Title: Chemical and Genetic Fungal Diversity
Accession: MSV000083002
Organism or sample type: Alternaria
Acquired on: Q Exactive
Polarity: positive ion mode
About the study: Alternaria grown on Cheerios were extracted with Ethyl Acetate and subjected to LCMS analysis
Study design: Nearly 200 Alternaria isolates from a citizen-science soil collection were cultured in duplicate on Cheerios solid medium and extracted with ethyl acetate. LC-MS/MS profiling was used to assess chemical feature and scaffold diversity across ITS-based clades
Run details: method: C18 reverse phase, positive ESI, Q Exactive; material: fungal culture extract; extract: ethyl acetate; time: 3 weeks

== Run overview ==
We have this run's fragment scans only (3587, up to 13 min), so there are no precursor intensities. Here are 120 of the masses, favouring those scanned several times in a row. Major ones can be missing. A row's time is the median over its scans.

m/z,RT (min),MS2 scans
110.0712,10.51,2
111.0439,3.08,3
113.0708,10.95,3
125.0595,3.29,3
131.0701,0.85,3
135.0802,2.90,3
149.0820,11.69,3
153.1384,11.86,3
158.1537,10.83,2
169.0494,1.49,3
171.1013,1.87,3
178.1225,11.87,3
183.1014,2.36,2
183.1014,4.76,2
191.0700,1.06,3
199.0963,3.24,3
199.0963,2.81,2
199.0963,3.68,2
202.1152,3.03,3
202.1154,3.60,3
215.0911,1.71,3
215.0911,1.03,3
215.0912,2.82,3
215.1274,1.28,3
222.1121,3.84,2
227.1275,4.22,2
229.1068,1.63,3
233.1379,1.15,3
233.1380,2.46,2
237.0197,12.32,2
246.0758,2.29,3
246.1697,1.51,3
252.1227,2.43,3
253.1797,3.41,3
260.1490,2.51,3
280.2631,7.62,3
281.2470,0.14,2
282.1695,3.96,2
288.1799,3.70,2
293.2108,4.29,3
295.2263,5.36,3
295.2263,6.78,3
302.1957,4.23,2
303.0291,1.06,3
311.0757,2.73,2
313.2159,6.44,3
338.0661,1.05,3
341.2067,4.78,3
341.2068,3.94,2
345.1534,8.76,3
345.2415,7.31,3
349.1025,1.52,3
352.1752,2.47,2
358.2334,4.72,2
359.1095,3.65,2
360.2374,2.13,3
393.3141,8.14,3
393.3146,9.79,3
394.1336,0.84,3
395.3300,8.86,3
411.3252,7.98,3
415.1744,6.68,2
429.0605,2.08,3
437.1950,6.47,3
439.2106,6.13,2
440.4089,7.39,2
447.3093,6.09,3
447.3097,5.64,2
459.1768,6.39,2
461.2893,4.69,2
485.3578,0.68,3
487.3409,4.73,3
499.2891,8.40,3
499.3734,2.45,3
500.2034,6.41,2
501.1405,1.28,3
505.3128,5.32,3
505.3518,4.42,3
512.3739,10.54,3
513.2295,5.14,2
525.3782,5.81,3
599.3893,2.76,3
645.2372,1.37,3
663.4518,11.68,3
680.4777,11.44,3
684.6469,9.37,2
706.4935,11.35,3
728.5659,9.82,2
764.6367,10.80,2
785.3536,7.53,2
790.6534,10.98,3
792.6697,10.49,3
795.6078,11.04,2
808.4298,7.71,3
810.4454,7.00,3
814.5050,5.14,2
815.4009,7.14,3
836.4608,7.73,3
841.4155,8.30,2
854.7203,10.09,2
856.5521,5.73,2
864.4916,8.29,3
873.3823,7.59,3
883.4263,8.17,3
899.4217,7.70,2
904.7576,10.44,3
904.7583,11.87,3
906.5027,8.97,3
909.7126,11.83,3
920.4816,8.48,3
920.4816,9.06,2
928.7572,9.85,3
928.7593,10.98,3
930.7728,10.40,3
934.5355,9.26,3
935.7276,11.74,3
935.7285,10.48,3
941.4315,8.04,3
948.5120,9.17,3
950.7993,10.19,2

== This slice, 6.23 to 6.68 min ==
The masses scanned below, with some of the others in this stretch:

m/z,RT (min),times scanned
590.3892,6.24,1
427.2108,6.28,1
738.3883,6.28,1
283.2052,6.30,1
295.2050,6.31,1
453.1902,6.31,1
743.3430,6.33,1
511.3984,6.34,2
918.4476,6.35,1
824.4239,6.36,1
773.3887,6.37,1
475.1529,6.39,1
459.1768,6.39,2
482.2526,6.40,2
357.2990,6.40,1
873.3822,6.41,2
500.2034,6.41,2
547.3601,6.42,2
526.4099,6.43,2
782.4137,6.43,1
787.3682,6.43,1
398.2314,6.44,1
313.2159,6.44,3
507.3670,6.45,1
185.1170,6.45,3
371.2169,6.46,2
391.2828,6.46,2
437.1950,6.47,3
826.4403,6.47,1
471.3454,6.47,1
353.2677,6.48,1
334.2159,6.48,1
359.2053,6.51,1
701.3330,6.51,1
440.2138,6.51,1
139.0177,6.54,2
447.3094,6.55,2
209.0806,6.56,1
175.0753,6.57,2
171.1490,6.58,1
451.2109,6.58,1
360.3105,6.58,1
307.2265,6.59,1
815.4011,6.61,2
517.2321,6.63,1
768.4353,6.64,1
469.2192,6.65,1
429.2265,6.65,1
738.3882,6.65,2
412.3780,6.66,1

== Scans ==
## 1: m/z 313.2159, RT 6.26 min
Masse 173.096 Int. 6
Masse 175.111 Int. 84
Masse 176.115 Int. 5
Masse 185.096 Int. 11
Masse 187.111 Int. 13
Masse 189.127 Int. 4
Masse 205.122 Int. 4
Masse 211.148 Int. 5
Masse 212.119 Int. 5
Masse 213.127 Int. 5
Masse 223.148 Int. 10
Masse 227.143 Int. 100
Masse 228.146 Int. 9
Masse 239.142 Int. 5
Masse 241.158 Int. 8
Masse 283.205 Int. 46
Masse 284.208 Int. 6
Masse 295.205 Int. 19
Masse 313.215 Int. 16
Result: The ion is C21H29O2+. Estimated probability 1.00.
Annotated peaks:
173.096: C12H13O+
175.111: C12H15O+
185.096: C13H13O+
187.111: C13H15O+
189.127: C13H17O+
205.122: C13H17O2+
211.148: C16H19+
213.127: C15H17O+
223.148: C17H19+
227.143: C16H19O+
239.142: C17H19O+
241.158: C17H21O+
283.205: C20H27O+
295.205: C21H27O+
313.215: C21H29O2+ (precursor)

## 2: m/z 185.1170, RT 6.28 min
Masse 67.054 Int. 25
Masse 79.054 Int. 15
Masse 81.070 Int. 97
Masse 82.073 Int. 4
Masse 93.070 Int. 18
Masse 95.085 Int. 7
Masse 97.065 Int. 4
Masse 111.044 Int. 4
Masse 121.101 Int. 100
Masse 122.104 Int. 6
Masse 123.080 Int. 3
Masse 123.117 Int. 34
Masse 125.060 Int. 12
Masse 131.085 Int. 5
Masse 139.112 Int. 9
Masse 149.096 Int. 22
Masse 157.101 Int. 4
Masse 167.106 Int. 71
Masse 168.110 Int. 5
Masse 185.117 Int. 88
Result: The ion is C10H17O3+. Estimated probability 1.00.
Annotated peaks:
67.054: C5H7+
79.054: C6H7+
81.070: C6H9+
93.070: C7H9+
95.085: C7H11+
123.117: C9H15+
125.060: C7H9O2+
131.085: C10H11+
139.112: C9H15O+
149.096: C10H13O+
167.106: C10H15O2+
185.117: C10H17O3+ (precursor)

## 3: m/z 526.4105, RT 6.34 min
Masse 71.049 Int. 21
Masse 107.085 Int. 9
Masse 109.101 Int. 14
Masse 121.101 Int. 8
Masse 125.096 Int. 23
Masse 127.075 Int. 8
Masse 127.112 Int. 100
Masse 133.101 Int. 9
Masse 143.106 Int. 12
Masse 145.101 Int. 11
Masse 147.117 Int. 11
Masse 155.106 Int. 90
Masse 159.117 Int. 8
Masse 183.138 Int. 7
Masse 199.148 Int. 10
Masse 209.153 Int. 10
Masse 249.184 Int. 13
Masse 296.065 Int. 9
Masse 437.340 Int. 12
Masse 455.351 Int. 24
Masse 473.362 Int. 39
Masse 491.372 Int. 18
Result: Ion C30H56NO6+, likely [M+NH4]+ of C30H52O6; structure open. Estimated probability 0.99.
Annotated peaks:
71.049: C4H7O+
107.085: C8H11+
109.101: C8H13+
125.096: C8H13O+
127.075: C7H11O2+
127.112: C8H15O+
133.101: C10H13+
143.106: C8H15O2+
145.101: C11H13+
147.117: C11H15+
155.106: C9H15O2+
159.117: C12H15+
183.138: C11H19O2+
199.148: C15H19+
209.153: C13H21O2+
249.184: C16H25O2+
437.340: C30H45O2+
455.351: C30H47O3+
473.362: C30H49O4+
491.372: C30H51O5+

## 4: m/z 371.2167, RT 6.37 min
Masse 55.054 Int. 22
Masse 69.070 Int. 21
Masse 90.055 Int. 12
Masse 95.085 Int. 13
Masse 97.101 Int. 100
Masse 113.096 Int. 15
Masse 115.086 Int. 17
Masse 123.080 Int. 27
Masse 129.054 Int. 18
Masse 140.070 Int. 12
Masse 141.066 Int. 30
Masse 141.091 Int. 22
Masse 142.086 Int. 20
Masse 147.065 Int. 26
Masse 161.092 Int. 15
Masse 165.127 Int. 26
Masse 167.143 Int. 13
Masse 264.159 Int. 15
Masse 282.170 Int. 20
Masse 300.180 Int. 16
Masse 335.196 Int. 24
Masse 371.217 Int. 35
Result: C18H31N2O6+ fits the precursor's mass; [M+H]+ of C18H30N2O6. Structure not assigned.
Annotated peaks:
55.054: C4H7+
69.070: C5H9+
90.055: C3H8NO2+
95.085: C7H11+
97.101: C7H13+
113.096: C7H13O+
115.086: C5H11N2O+
123.080: C8H11O+
129.054: C6H9O3+
140.070: C7H10NO2+
141.066: C6H9N2O2+
141.091: C8H13O2+
142.086: C7H12NO2+
147.065: C6H11O4+
161.092: C6H13N2O3+
165.127: C11H17O+
167.143: C11H19O+
264.159: C15H22NO3+
282.170: C15H24NO4+
300.180: C15H26NO5+
335.196: C18H27N2O4+
371.217: C18H31N2O6+ (precursor)

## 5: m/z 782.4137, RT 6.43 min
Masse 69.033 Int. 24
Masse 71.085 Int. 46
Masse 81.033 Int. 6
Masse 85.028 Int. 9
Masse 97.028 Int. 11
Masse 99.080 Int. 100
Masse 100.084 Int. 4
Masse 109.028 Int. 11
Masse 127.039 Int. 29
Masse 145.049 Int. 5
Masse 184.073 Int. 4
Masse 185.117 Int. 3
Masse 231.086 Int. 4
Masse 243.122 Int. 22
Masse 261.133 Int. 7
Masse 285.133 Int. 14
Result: Tentative composition C36H64NO17+. Estimated probability 0.51.
Annotated peaks:
69.033: C4H5O+
71.085: C5H11+
81.033: C5H5O+
85.028: C4H5O2+
97.028: C5H5O2+
99.080: C6H11O+
109.028: C6H5O2+
127.039: C6H7O3+
145.049: C6H9O4+
243.122: C12H19O5+
261.133: C12H21O6+
285.133: C14H21O6+

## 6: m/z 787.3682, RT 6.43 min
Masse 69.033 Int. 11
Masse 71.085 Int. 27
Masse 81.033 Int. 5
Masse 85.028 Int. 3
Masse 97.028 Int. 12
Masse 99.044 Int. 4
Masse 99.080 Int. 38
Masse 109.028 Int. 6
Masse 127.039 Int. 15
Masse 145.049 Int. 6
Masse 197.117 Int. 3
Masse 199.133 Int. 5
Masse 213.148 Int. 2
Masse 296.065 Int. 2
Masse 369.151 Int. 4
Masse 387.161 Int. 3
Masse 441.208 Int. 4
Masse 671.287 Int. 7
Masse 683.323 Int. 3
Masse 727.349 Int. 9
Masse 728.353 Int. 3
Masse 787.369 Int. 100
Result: Ion C36H60NaO17+, likely [M+Na]+ of C36H60O17; structure open. Estimated probability 0.80.
Annotated peaks:
69.033: C4H5O+
71.085: C5H11+
81.033: C5H5O+
85.028: C4H5O2+
97.028: C5H5O2+
99.044: C5H7O2+
99.080: C6H11O+
109.028: C6H5O2+
127.039: C6H7O3+
145.049: C6H9O4+
197.117: C11H17O3+
199.133: C11H19O3+
213.148: C12H21O3+
369.151: C16H26NaO8+
387.161: C16H28NaO9+
441.208: C20H34NaO9+
671.287: C30H48NaO15+
683.323: C32H52NaO14+
727.349: C34H56NaO15+
787.369: C36H60NaO17+ (precursor)

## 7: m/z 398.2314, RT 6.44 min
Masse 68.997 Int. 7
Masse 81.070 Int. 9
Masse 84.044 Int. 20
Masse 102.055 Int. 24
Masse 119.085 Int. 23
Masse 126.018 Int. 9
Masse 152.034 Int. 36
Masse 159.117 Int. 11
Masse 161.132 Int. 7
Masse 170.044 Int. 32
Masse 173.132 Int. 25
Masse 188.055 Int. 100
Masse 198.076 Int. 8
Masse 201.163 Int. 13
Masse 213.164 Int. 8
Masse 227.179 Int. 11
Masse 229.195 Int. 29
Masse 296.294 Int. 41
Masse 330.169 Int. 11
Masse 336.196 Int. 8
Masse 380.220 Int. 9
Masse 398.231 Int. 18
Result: Ion C24H32NO4+, likely [M+H]+ of C24H31NO4; structure open. Estimated probability 0.93. Class: Pyrrolines.
Possible structures for C24H31NO4 [M+H]+ (probability):
Altercrasin E, CC=CC1C=C2C=CC3CC(C)CCC3C2(C)C(=O)C12C(=O)NC(C(C)O)C2=O (0.15)
CC=CC=CC1C=CC2CC(C)C=CC2C1(C)C(O)=C1C(=O)NC(C(C)O)C1=O (in silico) (0.10)
other (0.75)
Annotated peaks:
68.997: C3HO2+
81.070: C6H9+
84.044: C4H6NO+
102.055: C4H8NO2+
119.085: C9H11+
126.018: C5H4NO3+
152.034: C7H6NO3+
159.117: C12H15+
161.132: C12H17+
170.044: C7H8NO4+
173.132: C13H17+
198.076: C9H12NO4+
201.163: C15H21+
213.164: C16H21+
227.179: C17H23+
229.195: C17H25+
330.169: C19H24NO4+
336.196: C22H26NO2+
398.231: C24H32NO4+ (precursor)

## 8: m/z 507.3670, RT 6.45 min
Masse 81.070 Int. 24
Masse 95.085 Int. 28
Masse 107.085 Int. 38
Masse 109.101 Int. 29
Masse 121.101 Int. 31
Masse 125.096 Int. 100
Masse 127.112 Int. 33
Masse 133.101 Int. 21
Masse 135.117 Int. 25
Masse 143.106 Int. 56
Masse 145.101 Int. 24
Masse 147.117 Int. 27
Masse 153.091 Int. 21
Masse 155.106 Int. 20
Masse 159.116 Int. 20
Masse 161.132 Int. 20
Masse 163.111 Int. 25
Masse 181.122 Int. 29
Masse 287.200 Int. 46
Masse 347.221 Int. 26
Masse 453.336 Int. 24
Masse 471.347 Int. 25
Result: The ion is C30H51O6+. Estimated probability 1.00.
Annotated peaks:
81.070: C6H9+
95.085: C7H11+
107.085: C8H11+
109.101: C8H13+
125.096: C8H13O+
127.112: C8H15O+
133.101: C10H13+
135.117: C10H15+
143.106: C8H15O2+
145.101: C11H13+
147.117: C11H15+
153.091: C9H13O2+
155.106: C9H15O2+
159.116: C12H15+
161.132: C12H17+
163.111: C11H15O+
181.122: C11H17O2+
287.200: C19H27O2+
347.221: C21H31O4+
453.336: C30H45O3+
471.347: C30H47O4+

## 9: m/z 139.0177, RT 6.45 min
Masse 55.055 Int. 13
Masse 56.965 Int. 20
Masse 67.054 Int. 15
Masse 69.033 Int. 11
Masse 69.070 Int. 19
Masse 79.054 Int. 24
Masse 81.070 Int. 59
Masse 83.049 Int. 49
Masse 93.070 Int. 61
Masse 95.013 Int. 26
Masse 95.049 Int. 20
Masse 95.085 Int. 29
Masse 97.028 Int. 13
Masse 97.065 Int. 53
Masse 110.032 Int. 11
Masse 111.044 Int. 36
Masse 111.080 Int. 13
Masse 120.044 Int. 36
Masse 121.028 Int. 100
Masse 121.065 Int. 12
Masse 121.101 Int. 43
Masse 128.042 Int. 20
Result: Probably not a sample metabolite as such: calcium adduct ion, CaC4H7N2O+. A better scan would help confirm this. Estimated probability 0.77.

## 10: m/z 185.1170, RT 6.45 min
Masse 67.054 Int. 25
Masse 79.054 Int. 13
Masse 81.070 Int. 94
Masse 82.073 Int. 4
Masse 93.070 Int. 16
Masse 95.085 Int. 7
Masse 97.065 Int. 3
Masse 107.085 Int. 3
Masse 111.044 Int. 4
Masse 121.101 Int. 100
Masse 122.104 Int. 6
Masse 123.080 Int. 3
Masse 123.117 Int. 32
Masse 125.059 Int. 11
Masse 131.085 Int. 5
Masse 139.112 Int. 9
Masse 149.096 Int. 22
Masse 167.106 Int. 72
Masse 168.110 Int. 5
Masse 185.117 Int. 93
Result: Ion C10H17O3+, likely [M+H]+ of C10H16O3; structure open. Estimated probability 0.94.
Annotated peaks:
67.054: C5H7+
79.054: C6H7+
81.070: C6H9+
93.070: C7H9+
95.085: C7H11+
111.044: C6H7O2+
123.117: C9H15+
125.059: C7H9O2+
131.085: C10H11+
139.112: C9H15O+
149.096: C10H13O+
167.106: C10H15O2+
185.117: C10H17O3+ (precursor)

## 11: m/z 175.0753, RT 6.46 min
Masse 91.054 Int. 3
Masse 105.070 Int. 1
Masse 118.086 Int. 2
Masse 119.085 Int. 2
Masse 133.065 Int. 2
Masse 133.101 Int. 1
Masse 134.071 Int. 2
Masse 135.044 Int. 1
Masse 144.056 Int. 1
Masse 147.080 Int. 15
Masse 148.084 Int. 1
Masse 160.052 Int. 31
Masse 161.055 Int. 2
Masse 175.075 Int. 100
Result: The ion is C11H11O2+. Estimated probability 1.00.
Possible structures for C11H10O2 [M+H]+ (probability):
4-Methoxy-1-naphthol, COc1ccc(O)c2ccccc12 (0.37)
8-Methoxynaphthalene-1-ol, COc1cccc2cccc(O)c12 (0.06)
5-methoxynaphthalen-1-ol, COc1cccc2c(O)cccc12 (0.06)
other (0.51)
Annotated peaks:
91.054: C7H7+
119.085: C9H11+
133.065: C9H9O+
147.080: C10H11O+
160.052: C10H8O2+•
175.075: C11H11O2+ (precursor)

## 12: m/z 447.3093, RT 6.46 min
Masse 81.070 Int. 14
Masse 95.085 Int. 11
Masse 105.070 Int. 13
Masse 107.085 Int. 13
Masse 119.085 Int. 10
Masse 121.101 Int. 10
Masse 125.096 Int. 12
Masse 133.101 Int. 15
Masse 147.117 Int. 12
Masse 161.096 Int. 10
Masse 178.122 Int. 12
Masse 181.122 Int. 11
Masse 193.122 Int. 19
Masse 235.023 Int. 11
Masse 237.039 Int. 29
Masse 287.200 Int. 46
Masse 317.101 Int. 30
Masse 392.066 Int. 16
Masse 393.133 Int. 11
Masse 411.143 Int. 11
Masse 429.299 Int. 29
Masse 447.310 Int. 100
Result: Tentative composition C27H43O5+. Estimated probability 0.88.
Possible structures for C27H42O5 [M+H]+ (probability):
CC1CCC2(OC1)OC1CC3C4CCC5CC(O)CCC5(C)C4C(=O)C(O)C3(C)C1C2C (0.07)
CC1CCC2(OC1)OC1C(=O)C3C4CCC5CC(O)CCC5(C)C4C(O)CC3(C)C1C2C (0.07)
CC1CC2(OC3CC4C5CCC6CC(O)CCC6(C)C5C(O)CC4(C)C3C2=O)OC1(C)C (0.04)
other (0.82)
Annotated peaks:
81.070: C6H9+
95.085: C7H11+
105.070: C8H9+
107.085: C8H11+
119.085: C9H11+
125.096: C8H13O+
133.101: C10H13+
147.117: C11H15+
161.096: C11H13O+
181.122: C11H17O2+
193.122: C12H17O2+
287.200: C19H27O2+
429.299: C27H41O4+
447.310: C27H43O5+ (precursor)

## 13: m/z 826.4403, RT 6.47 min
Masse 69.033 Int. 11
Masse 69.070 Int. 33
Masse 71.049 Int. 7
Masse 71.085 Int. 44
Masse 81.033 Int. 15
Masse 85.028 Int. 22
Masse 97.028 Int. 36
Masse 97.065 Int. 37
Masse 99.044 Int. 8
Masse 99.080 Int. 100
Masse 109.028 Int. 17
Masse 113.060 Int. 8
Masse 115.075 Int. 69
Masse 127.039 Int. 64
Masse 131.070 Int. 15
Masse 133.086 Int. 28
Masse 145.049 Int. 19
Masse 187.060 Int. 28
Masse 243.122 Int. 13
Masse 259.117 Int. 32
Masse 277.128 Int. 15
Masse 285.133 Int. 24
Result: Tentative composition C38H68NO18+. This ion alone may not settle the call. Estimated probability 0.61.
Annotated peaks:
69.033: C4H5O+
69.070: C5H9+
71.049: C4H7O+
71.085: C5H11+
81.033: C5H5O+
85.028: C4H5O2+
97.028: C5H5O2+
97.065: C6H9O+
99.044: C5H7O2+
99.080: C6H11O+
109.028: C6H5O2+
113.060: C6H9O2+
115.075: C6H11O2+
127.039: C6H7O3+
131.070: C6H11O3+
133.086: C6H13O3+
145.049: C6H9O4+
187.060: C8H11O5+
243.122: C12H19O5+
259.117: C12H19O6+
277.128: C12H21O7+
285.133: C14H21O6+

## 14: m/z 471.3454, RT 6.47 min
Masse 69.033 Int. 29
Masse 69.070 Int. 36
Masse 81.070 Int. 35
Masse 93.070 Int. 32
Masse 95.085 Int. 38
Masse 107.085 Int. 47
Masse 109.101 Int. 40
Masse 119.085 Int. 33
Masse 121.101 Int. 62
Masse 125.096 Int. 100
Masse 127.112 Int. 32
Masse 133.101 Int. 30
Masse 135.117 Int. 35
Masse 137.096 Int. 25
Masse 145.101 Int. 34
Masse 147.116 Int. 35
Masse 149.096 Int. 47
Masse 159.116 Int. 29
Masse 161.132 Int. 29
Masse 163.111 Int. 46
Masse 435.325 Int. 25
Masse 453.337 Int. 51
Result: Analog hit: a known compound | CC1(C(=O)O)CCC2(C)CCC3(C)C(=C2C1)CC(=O)C1C2(C)CCC(=O)C(C)(C)C2CCC13C | [M+H]+ | delta +2.0157 | +H2. Formula C30H46O4, [M+H]+. Treat the relationship as a lead only.
Annotated peaks:
69.070: C5H9+
81.070: C6H9+
93.070: C7H9+
95.085: C7H11+
107.085: C8H11+
109.101: C8H13+
119.085: C9H11+
125.096: C8H13O+
133.101: C10H13+
135.117: C10H15+
137.096: C9H13O+
145.101: C11H13+
147.116: C11H15+
149.096: C10H13O+
159.116: C12H15+
161.132: C12H17+
163.111: C11H15O+
453.337: C30H45O3+

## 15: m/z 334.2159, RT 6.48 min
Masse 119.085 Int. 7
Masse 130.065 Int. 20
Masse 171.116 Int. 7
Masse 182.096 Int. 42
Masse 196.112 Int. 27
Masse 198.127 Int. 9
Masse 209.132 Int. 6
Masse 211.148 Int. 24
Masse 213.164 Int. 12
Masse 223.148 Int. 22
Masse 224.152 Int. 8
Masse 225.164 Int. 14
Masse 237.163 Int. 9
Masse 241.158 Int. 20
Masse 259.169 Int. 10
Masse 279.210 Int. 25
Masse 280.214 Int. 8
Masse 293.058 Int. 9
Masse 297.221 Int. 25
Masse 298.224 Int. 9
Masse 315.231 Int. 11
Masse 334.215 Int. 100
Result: Tentative composition C23H28NO+. Estimated probability 0.60.
Annotated peaks:
119.085: C9H11+
130.065: C9H8N+
171.116: C13H15+
182.096: C13H12N+
196.112: C14H14N+
198.127: C14H16N+
209.132: C16H17+
211.148: C16H19+
213.164: C16H21+
223.148: C17H19+
225.164: C17H21+
237.163: C18H21+
241.158: C17H21O+
279.210: C21H27+
334.215: C23H28NO+ (precursor)

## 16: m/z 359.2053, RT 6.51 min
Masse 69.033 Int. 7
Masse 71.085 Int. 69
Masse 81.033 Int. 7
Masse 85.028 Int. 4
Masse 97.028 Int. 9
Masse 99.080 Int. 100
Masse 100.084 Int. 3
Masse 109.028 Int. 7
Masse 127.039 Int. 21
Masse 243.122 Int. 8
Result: The ion is C18H31O7+. Estimated probability 0.99.
Annotated peaks:
69.033: C4H5O+
71.085: C5H11+
81.033: C5H5O+
97.028: C5H5O2+
99.080: C6H11O+
109.028: C6H5O2+
127.039: C6H7O3+
243.122: C12H19O5+

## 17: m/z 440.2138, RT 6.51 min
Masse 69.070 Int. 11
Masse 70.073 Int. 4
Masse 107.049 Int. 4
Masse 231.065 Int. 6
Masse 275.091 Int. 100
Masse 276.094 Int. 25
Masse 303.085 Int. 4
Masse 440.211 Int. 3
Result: Tentative composition C26H31O6+. What was isolated is the M+1 isotope of that ion. Estimated probability 0.51.

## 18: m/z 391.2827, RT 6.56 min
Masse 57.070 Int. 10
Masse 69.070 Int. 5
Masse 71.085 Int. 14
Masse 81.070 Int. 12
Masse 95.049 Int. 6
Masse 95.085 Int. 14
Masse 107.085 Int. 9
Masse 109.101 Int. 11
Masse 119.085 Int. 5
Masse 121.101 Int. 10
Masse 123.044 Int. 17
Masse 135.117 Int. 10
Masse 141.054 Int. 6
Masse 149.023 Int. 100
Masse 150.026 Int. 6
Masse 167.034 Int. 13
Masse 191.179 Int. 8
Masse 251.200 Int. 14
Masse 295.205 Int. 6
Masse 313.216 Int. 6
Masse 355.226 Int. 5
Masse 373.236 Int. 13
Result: Tentative composition C24H39O4+. Estimated probability 0.69.
Annotated peaks:
57.070: C4H9+
69.070: C5H9+
71.085: C5H11+
81.070: C6H9+
95.049: C6H7O+
95.085: C7H11+
107.085: C8H11+
109.101: C8H13+
119.085: C9H11+
123.044: C7H7O2+
135.117: C10H15+
141.054: C7H9O3+
149.023: C8H5O3+
167.034: C8H7O4+
191.179: C14H23+
251.200: C16H27O2+
295.205: C21H27O+
313.216: C21H29O2+

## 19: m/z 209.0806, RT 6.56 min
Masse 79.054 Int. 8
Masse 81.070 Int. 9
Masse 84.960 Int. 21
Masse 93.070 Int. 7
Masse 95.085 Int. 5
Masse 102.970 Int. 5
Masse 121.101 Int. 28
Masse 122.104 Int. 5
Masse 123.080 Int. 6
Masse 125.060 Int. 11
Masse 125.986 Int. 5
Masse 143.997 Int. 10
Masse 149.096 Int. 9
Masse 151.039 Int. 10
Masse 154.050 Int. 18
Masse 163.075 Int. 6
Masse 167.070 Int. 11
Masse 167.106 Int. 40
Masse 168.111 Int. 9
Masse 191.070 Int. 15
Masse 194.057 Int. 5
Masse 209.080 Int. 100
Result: Ion C11H13O4+, likely [M+H]+ of C11H12O4; structure open. Estimated probability 0.91.
Annotated peaks:
79.054: C6H7+
81.070: C6H9+
93.070: C7H9+
95.085: C7H11+
123.080: C8H11O+
125.060: C7H9O2+
151.039: C8H7O3+
163.075: C10H11O2+
167.070: C9H11O3+
191.070: C11H11O3+
194.057: C10H10O4+•
209.080: C11H13O4+ (precursor)

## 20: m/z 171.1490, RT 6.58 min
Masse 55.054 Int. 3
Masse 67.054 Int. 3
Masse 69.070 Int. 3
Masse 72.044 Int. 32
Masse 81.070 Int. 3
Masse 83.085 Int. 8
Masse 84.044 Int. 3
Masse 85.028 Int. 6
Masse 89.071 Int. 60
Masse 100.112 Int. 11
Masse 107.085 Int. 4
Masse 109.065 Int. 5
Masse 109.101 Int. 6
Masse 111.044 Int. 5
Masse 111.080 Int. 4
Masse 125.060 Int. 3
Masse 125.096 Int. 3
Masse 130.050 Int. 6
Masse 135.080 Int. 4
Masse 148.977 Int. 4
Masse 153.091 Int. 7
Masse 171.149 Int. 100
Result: Ion C9H19N2O+, likely [M+H]+ of C9H18N2O; structure open. A better scan would help confirm this. Estimated probability 0.79.
Possible structures for C9H18N2O [M+H]+ (probability):
3-Cyclohexyl-1,1-dimethylurea, CN(C)C(=O)NC1CCCCC1 (0.13)
other (0.87)
Annotated peaks:
55.054: C4H7+
67.054: C5H7+
69.070: C5H9+
72.044: C3H6NO+
81.070: C6H9+
83.085: C6H11+
84.044: C4H6NO+
89.071: C3H9N2O+
100.112: C6H14N+
107.085: C8H11+
109.101: C8H13+
111.080: C7H11O+
125.096: C8H13O+
171.149: C9H19N2O+ (precursor)

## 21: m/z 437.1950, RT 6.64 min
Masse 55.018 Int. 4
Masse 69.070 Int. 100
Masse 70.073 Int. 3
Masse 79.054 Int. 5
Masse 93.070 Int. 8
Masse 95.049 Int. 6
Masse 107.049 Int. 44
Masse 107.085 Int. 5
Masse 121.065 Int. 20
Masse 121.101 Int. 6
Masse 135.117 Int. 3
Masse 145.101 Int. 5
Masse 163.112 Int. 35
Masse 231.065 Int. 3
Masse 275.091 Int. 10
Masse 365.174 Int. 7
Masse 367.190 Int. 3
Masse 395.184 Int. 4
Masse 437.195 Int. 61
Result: Tentative composition C26H29O6+. Estimated probability 0.56.
Annotated peaks:
69.070: C5H9+
79.054: C6H7+
93.070: C7H9+
95.049: C6H7O+
107.049: C7H7O+
107.085: C8H11+
121.065: C8H9O+
145.101: C11H13+
163.112: C11H15O+
275.091: C15H15O5+
365.174: C23H25O4+
395.184: C24H27O5+
437.195: C26H29O6+ (precursor)

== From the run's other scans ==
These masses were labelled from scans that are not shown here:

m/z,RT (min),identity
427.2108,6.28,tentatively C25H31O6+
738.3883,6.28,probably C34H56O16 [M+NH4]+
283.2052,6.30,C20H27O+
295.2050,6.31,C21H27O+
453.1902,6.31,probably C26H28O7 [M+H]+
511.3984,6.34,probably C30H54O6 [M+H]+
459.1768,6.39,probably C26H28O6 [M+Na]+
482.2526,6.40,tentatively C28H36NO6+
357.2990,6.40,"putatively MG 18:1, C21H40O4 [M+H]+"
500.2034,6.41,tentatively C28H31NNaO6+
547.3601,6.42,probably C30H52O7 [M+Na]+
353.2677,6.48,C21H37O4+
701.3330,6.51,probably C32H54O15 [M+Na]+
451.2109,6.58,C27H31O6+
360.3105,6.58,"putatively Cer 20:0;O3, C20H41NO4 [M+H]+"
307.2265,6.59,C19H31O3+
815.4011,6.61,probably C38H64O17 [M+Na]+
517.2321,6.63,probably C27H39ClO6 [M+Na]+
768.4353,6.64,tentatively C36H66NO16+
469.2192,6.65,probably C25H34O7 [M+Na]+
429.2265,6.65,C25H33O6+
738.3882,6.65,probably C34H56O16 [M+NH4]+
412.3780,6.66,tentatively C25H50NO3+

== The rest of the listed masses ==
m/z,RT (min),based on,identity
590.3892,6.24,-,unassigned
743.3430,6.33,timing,probably [M+Na]+ of the molecule that gives 738.3883 (C34H56O16)
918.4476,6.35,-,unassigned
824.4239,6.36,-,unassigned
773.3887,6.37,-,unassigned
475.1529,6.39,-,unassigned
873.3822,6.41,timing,probably [2M+H]+ of the molecule that gives 459.1768 (C26H28O6)
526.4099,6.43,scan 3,probably C30H52O6 [M+NH4]+
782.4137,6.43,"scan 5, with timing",probably [M+NH4]+ of the molecule that gives 787.3682 (C36H60O17)
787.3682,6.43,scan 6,probably C36H60O17 [M+Na]+
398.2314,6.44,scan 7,probably C24H31NO4 [M+H]+
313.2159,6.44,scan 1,C21H29O2+
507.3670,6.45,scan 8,C30H51O6+
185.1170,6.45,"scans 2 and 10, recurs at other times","probably C10H16O3 [M+H]+ (perhaps background, or a peak's tail)"
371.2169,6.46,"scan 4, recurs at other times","probably C18H30N2O6 [M+H]+ (perhaps background, or a peak's tail)"
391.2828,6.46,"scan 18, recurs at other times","tentatively C24H39O4+ (perhaps background, or a peak's tail)"
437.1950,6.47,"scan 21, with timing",probably [M+H]+ of the molecule that gives 459.1768 (C26H28O6)
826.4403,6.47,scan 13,tentatively C38H68NO18+
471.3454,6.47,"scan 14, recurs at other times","probably C30H46O4 [M+H]+ (perhaps background, or a peak's tail)"
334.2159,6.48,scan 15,tentatively C23H28NO+
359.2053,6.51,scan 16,C18H31O7+
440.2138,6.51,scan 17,perhaps an isotope peak of C26H31O6+
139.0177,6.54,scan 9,probably a calcium adduct ion
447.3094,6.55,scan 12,tentatively C27H43O5+
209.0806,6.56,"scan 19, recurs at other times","probably C11H12O4 [M+H]+ (perhaps background, or a peak's tail)"
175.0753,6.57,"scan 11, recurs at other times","C11H11O2+ (perhaps background, or a peak's tail)"
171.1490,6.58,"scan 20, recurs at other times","probably C9H18N2O [M+H]+ (perhaps background, or a peak's tail)"

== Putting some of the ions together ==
- At 6.28 min, 2 masses probably come from one molecule, C34H56O16: 738.3883 [M+NH4]+ and 743.3430 [M+Na]+.
- At 6.39 min, 3 masses probably come from one molecule, C26H28O6: 459.1768 [M+Na]+, 437.1950 [M+H]+ and 873.3822 [2M+H]+.
- At 6.43 min, 2 masses probably come from one molecule, C36H60O17: 787.3682 [M+Na]+ and 782.4137 [M+NH4]+.